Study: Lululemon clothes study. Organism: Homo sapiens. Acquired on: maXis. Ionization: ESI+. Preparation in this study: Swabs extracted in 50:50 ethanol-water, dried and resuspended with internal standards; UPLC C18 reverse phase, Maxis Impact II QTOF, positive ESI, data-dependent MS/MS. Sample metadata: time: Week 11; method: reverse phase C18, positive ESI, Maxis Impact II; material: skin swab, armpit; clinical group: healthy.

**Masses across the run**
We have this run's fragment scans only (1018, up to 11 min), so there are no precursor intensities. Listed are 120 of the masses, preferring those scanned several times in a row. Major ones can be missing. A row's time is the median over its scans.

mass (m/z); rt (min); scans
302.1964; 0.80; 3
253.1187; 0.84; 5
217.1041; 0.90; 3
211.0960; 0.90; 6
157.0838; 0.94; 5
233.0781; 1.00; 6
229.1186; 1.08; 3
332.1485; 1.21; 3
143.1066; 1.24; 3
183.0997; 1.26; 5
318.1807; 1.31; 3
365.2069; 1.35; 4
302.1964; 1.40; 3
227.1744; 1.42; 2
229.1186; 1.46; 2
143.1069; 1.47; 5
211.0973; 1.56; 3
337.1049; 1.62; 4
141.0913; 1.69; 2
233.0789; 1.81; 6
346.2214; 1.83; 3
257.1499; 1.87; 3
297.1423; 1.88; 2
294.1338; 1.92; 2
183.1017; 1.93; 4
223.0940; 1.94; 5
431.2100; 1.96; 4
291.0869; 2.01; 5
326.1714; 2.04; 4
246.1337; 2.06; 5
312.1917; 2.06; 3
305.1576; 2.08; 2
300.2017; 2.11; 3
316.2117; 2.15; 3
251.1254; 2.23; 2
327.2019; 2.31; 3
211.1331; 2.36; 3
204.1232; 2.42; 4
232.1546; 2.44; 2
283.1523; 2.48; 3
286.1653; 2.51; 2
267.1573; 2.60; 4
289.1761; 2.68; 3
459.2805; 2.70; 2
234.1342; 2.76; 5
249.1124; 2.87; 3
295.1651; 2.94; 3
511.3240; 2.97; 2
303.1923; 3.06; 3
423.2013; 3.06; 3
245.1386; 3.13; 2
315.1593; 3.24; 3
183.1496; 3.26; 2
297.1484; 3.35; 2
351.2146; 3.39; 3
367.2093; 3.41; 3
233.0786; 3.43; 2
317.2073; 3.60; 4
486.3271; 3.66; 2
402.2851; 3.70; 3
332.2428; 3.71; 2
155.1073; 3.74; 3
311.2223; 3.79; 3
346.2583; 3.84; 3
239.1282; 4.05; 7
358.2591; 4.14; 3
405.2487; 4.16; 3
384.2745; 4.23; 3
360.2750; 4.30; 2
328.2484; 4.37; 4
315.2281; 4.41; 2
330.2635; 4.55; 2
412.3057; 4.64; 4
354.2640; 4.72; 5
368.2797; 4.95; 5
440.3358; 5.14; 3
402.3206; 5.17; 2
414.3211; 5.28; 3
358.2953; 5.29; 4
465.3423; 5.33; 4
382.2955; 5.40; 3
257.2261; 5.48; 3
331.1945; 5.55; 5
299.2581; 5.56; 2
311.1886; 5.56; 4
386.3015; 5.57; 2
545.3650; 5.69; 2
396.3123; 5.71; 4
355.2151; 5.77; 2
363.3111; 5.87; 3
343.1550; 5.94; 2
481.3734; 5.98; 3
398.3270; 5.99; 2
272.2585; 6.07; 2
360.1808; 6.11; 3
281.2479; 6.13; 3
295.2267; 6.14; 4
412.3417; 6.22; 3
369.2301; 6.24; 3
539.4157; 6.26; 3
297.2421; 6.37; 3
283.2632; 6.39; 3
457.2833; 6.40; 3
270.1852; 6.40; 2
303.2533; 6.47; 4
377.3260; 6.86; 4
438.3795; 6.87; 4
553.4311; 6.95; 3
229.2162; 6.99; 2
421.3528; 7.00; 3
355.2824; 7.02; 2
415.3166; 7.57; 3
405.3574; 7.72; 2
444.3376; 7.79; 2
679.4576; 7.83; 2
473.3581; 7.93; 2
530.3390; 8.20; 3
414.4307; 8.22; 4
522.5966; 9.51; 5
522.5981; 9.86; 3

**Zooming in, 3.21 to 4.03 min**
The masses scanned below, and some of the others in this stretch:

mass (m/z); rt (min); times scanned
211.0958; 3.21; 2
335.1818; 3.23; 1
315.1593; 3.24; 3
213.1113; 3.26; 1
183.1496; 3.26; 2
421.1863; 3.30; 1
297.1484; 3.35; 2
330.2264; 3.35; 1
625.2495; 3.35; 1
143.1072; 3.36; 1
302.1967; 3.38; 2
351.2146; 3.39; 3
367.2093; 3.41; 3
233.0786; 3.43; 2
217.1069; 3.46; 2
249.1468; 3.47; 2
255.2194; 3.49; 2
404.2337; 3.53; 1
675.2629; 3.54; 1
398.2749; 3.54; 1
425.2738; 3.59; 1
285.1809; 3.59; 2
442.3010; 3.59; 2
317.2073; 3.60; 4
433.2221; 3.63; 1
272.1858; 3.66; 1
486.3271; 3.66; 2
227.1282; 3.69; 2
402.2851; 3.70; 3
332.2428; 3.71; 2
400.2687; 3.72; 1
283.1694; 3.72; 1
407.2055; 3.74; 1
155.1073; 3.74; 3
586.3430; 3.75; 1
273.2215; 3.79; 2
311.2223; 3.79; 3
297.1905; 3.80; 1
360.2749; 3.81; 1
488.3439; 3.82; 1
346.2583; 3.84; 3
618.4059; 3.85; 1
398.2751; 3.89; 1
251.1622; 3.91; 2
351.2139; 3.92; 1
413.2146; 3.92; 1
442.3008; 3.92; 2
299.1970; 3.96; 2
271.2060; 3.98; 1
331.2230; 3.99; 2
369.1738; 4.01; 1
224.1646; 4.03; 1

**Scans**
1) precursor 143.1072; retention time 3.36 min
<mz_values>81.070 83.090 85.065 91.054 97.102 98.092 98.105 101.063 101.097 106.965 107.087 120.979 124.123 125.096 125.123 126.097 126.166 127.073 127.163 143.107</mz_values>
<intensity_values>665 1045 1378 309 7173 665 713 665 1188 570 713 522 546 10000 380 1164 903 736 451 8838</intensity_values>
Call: Ion C8H15O2+, likely [M+H]+ of C8H14O2; structure open. Estimated probability 0.95. Likely class: Lactones.
Peak formulas, by exact mass:
- 81.070: C6H9+ (loss of C2H6O2)
- 85.065: C5H9O+ (loss of C3H6O)
- 97.102: C7H13+ (loss of CH2O2)
- 101.097: C6H13O+ (loss of C2H2O)
- 107.087: C8H11+ (loss of 2 H2O)
- 125.096: C8H13O+ (loss of H2O)
- 143.107: C8H15O2+ (precursor)
Chance of each structure for C8H14O2 [M+H]+:
- CCCC1CCCC(=O)O1, p=20%
- gamma-Octanolactone, CCCCC1CCC(=O)O1, p=12%
- not listed, p=68%

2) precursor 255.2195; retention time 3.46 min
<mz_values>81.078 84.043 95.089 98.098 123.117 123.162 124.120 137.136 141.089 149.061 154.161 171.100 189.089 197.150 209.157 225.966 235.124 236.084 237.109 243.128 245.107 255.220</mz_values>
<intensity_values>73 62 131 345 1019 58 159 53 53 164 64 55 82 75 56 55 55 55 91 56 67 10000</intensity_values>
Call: Low-mass fragments fit 154.161 C10H20N+, 98.098 C6H12N+. Formula: undetermined. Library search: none.

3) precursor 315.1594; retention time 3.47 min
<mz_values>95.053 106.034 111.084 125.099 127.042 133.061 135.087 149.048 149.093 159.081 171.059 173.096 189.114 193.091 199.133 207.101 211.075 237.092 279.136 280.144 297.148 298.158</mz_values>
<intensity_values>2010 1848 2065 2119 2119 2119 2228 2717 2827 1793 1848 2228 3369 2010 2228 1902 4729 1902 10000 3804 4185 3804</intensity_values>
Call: Ion formula C19H23O4+; adduct and structure open.

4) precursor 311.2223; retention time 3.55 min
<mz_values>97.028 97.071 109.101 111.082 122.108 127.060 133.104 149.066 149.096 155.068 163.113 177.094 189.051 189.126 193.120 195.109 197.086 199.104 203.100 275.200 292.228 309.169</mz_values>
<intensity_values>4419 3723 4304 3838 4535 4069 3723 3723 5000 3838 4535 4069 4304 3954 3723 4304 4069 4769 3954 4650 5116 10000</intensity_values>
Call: Tentative composition C18H31O4+. Much of the strong signal is not assigned to this ion.

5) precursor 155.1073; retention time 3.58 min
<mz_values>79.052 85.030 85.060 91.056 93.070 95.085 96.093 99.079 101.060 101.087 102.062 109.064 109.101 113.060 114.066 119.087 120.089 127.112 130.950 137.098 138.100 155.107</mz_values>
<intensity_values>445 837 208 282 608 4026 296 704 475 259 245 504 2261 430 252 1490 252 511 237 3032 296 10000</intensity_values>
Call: Ion formula C9H15O2+; adduct and structure open. Estimated probability 1.00.
Peak formulas, by exact mass:
- 85.030: C4H5O2+ (loss of C5H10)
- 91.056: C7H7+
- 93.070: C7H9+ (loss of C2H6O2)
- 95.085: C7H11+ (loss of C2H4O2)
- 99.079: C6H11O+ (loss of C3H4O)
- 101.060: C5H9O2+ (loss of C4H6)
- 109.064: C7H9O+ (loss of C2H6O)
- 109.101: C8H13+ (loss of CH2O2)
- 113.060: C6H9O2+ (loss of C3H6)
- 119.087: C9H11+ (loss of 2 H2O)
- 127.112: C8H15O+ (loss of CO)
- 137.098: C9H13O+ (loss of H2O)
- 155.107: C9H15O2+ (precursor)

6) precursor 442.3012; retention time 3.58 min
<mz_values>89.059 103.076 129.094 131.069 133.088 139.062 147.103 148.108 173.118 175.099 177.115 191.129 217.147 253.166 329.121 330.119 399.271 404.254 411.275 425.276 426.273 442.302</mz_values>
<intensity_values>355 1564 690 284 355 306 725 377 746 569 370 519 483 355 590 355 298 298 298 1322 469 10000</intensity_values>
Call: Precursor loses NH3 to 425.276. Low-mass fragments fit 89.059 C4H9O2+. Formula: undetermined. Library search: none.

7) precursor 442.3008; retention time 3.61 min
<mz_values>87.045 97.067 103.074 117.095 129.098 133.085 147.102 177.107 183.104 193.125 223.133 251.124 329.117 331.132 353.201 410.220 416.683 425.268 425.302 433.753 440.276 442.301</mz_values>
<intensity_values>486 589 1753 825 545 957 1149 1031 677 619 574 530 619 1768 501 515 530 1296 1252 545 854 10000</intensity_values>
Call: Tentative composition C20H44NO9+. This spectrum alone may not be enough to confirm it.

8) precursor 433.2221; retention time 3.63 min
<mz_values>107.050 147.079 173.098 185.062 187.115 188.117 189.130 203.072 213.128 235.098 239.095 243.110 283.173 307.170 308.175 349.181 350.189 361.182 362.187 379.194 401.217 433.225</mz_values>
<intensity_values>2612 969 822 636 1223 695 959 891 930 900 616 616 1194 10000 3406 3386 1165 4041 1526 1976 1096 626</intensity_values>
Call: Ion C24H33O7+, likely [M+H]+ of C24H32O7; structure open. Estimated probability 0.94.
Peak formulas, by exact mass:
- 107.050: C7H7O+
- 147.079: C10H11O+
- 173.098: C12H13O+
- 185.062: C12H9O2+
- 189.130: C13H17O+
- 203.072: C12H11O3+
- 213.128: C15H17O+
- 235.098: C13H15O4+
- 283.173: C12H27O7+
- 307.170: C21H23O2+
- 349.181: C23H25O3+
- 361.182: C24H25O3+
- 379.194: C24H27O4+ (loss of 3 H2O)
- 433.225: C24H33O7+ (precursor)

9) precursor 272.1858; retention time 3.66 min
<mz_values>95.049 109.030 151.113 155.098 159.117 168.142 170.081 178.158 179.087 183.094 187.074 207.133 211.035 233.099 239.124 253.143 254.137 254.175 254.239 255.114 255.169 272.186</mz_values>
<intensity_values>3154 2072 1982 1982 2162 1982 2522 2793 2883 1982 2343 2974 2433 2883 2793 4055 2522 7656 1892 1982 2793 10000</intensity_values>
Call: Tentative composition C14H26NO4+. Much of the strong signal is not assigned to this ion.

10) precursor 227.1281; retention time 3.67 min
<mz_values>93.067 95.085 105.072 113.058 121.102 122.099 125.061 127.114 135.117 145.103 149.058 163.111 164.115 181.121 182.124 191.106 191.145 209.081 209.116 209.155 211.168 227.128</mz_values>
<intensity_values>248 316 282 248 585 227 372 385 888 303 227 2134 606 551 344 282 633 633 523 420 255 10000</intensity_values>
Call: Ion formula C12H19O4+; adduct and structure open. Estimated probability 0.90.
Peak formulas, by exact mass:
- 95.085: C7H11+
- 113.058: C6H9O2+
- 121.102: C9H13+
- 125.061: C7H9O2+
- 135.117: C10H15+ (loss of C2H4O4)
- 145.103: C11H13+
- 149.058: C9H9O2+
- 163.111: C11H15O+ (loss of CH2O2 + H2O)
- 181.121: C11H17O2+ (loss of CH2O2)
- 191.106: C12H15O2+ (loss of 2 H2O)
- 209.116: C12H17O3+ (loss of H2O)
- 227.128: C12H19O4+ (precursor)

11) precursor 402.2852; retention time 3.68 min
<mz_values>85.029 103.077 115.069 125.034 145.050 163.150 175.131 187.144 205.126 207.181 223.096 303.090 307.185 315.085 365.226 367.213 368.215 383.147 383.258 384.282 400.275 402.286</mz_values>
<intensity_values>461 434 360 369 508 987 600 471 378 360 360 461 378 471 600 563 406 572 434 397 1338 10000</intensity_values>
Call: Low-mass fragments fit 163.150 C12H19+. Formula: undetermined. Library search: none.

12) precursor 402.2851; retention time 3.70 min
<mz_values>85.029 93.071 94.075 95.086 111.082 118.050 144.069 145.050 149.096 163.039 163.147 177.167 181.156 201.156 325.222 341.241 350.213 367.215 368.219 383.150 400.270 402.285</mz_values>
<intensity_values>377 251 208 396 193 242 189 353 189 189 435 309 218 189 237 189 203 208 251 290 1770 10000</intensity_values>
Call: Low-mass fragments fit 95.086 C7H11+, 93.071 C7H9+, 85.029 C4H5O2+. Formula: undetermined. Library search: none.

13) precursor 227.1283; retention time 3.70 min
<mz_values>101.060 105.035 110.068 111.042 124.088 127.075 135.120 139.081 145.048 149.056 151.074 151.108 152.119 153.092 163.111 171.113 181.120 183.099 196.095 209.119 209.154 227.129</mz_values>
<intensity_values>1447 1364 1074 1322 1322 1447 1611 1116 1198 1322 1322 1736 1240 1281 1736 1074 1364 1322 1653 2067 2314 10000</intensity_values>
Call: Tentative composition C12H19O4+.

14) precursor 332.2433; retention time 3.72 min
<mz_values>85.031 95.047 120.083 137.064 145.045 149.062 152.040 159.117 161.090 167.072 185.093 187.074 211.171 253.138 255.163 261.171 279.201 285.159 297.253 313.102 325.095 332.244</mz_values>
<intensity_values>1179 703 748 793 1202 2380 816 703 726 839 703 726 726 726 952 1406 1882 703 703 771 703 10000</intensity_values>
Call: Tentative composition C17H34NO5+. This scan alone may not settle the call.

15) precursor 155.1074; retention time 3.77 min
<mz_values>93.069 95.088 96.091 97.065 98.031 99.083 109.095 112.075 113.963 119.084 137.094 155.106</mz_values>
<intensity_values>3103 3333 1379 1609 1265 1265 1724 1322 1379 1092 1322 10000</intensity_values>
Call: Ion C9H15O2+, likely [M+H]+ of C9H14O2; structure open.

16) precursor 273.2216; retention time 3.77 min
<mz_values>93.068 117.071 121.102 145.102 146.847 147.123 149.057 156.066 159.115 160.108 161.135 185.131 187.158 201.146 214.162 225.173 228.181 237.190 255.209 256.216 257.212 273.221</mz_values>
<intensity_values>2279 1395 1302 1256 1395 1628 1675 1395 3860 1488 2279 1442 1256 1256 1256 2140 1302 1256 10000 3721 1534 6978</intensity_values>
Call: Tentative composition C19H29O+. Much of the strong signal is not assigned to this ion.

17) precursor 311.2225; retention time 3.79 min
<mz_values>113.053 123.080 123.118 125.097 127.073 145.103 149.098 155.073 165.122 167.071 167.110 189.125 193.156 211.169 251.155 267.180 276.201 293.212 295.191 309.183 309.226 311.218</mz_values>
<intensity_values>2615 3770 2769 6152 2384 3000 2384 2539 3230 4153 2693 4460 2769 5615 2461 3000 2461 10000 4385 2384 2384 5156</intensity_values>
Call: Tentative composition C18H31O4+. Much of the strong signal is not assigned to this ion.

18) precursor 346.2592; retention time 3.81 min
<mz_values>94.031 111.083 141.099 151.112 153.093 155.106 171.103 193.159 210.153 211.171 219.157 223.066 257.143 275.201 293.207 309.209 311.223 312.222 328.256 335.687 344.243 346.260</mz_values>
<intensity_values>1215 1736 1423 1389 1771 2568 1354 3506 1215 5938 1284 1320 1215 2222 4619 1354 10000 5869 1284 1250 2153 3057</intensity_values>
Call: Tentative composition C18H36NO5+. This scan alone may not settle the call. Much of the strong signal is not assigned to this ion.

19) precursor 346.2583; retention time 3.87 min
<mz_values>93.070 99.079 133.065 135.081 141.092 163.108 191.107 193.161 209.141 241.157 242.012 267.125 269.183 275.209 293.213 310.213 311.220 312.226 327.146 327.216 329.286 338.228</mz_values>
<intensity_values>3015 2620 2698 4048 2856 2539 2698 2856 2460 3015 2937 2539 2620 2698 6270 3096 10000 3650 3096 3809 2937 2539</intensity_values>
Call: Tentative composition C18H36NO5+. This scan alone may not settle the call. Much of the strong signal is not assigned to this ion.

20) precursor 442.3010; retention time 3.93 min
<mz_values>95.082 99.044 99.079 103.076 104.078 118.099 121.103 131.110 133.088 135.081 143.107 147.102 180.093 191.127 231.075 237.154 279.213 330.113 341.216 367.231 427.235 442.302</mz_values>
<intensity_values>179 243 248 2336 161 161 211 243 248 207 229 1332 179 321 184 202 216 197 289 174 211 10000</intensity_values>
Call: Low-mass fragments fit 118.099 C4H12N3O+. Formula: undetermined. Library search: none.

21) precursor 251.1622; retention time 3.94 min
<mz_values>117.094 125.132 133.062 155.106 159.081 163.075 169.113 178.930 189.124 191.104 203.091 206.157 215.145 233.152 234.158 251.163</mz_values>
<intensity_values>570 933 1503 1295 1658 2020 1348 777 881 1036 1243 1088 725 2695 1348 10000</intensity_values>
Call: Ion formula C15H23O3+; adduct and structure open. This scan alone may not settle the call.

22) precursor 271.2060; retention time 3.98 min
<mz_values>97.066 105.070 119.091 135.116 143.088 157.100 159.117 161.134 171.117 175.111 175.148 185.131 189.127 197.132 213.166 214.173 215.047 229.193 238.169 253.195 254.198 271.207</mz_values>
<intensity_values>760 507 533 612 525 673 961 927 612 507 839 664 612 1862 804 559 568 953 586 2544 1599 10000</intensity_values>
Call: Ion formula C19H27O+; adduct and structure open. Estimated probability 0.95.
Peak formulas, by exact mass:
- 97.066: C6H9O+
- 105.070: C8H9+
- 135.116: C10H15+
- 157.100: C12H13+
- 159.117: C12H15+
- 161.134: C12H17+
- 171.117: C13H15+
- 175.111: C12H15O+ (loss of C7H12)
- 175.148: C13H19+ (loss of C6H8O)
- 185.131: C14H17+ (loss of C5H10O)
- 189.127: C13H17O+ (loss of C6H10)
- 197.132: C15H17+ (loss of C4H10O)
- 213.166: C16H21+ (loss of C3H6O)
- 229.193: C17H25+ (loss of C2H2O)
- 253.195: C19H25+ (loss of H2O)
- 271.207: C19H27O+ (precursor)

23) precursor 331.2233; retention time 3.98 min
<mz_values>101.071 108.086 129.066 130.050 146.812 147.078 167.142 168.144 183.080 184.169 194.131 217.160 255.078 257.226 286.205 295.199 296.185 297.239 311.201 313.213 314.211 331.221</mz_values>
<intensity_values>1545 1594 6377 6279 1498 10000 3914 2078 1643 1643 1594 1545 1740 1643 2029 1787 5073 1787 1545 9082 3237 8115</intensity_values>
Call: Ion C16H31N2O5+, likely [M+H]+ of C16H30N2O5; structure open. Estimated probability 0.78. Likely class: Carboxylic acids and derivatives.
Peak formulas, by exact mass:
- 101.071: C4H9N2O+
- 129.066: C5H9N2O2+
- 130.050: C5H8NO3+
- 147.078: C5H11N2O3+
- 167.142: C11H19O+
- 184.169: C11H22NO+
- 217.160: C15H21O+
- 295.199: C16H27N2O3+ (loss of 2 H2O)
- 296.185: C16H26NO4+ (loss of H2O + NH3)
- 313.213: C16H29N2O4+ (loss of H2O)
- 331.221: C16H31N2O5+ (precursor)

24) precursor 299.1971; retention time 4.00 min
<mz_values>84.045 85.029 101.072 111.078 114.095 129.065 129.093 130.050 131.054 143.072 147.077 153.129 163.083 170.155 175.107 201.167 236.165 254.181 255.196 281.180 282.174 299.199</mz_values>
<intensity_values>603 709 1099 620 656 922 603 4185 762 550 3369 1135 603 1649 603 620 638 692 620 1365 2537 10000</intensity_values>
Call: Ion C15H27N2O4+, likely [M+H]+ of C15H26N2O4; structure open. Estimated probability 0.77. Likely class: Carboxylic acids and derivatives.
Peak formulas, by exact mass:
- 84.045: C4H6NO+
- 85.029: C4H5O2+
- 101.072: C4H9N2O+
- 129.065: C5H9N2O2+
- 130.050: C5H8NO3+
- 143.072: C7H11O3+
- 147.077: C5H11N2O3+
- 153.129: C10H17O+
- 170.155: C10H20NO+
- 175.107: C7H15N2O3+
- 236.165: C14H22NO2+ (loss of CH5NO2)
- 299.199: C15H27N2O4+ (precursor)

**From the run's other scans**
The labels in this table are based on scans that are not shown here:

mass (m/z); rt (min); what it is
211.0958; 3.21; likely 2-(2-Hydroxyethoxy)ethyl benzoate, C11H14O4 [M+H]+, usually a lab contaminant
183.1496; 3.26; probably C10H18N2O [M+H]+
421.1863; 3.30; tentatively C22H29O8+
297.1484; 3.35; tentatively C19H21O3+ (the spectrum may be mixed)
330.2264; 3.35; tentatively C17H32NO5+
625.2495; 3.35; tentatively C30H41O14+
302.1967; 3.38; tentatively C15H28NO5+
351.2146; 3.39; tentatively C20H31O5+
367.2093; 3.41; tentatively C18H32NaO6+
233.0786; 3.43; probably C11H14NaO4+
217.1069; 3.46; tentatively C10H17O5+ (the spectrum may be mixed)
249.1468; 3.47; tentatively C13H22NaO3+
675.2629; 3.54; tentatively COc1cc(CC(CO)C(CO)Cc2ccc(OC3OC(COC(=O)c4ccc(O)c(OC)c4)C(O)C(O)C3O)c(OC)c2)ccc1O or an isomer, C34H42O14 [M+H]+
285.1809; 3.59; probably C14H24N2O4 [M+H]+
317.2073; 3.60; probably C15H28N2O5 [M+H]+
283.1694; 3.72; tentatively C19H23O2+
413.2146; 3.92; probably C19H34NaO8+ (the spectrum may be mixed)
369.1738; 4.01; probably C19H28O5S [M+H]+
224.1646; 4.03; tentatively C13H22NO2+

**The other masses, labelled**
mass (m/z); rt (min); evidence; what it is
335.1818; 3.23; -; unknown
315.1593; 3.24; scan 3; probably C19H23O4+
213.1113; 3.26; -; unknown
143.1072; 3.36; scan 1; probably C8H14O2 [M+H]+
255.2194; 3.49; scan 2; unknown
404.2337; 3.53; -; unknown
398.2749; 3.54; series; likely an ethoxylated polymer, one of a series 44.026 Da apart in neutral mass
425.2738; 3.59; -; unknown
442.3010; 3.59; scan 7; tentatively C20H44NO9+, in a PEG-type series, so probably a contaminant
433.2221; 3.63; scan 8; probably C24H32O7 [M+H]+
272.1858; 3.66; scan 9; tentatively C14H26NO4+ (the spectrum may be mixed)
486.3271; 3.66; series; likely an ethoxylated polymer, one of a series 44.026 Da apart in neutral mass
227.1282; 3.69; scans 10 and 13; C12H19O4+
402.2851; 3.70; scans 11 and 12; unknown
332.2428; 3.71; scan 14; tentatively C17H34NO5+
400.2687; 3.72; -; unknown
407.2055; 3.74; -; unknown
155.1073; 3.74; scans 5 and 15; probably C9H14O2 [M+H]+
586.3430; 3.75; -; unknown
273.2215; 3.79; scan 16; tentatively C19H29O+ (the spectrum may be mixed)
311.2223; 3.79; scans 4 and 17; tentatively C18H31O4+ (the spectrum may be mixed)
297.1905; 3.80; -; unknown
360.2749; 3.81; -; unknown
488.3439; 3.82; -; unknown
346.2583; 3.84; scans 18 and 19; tentatively C18H36NO5+ (the spectrum may be mixed)
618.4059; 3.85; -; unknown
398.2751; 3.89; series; likely an ethoxylated polymer, one of a series 44.026 Da apart in neutral mass
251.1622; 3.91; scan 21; probably C15H23O3+
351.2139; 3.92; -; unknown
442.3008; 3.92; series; likely an ethoxylated polymer, one of a series 44.026 Da apart in neutral mass
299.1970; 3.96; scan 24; probably C15H26N2O4 [M+H]+
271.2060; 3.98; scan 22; C19H27O+
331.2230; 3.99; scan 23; probably C16H30N2O5 [M+H]+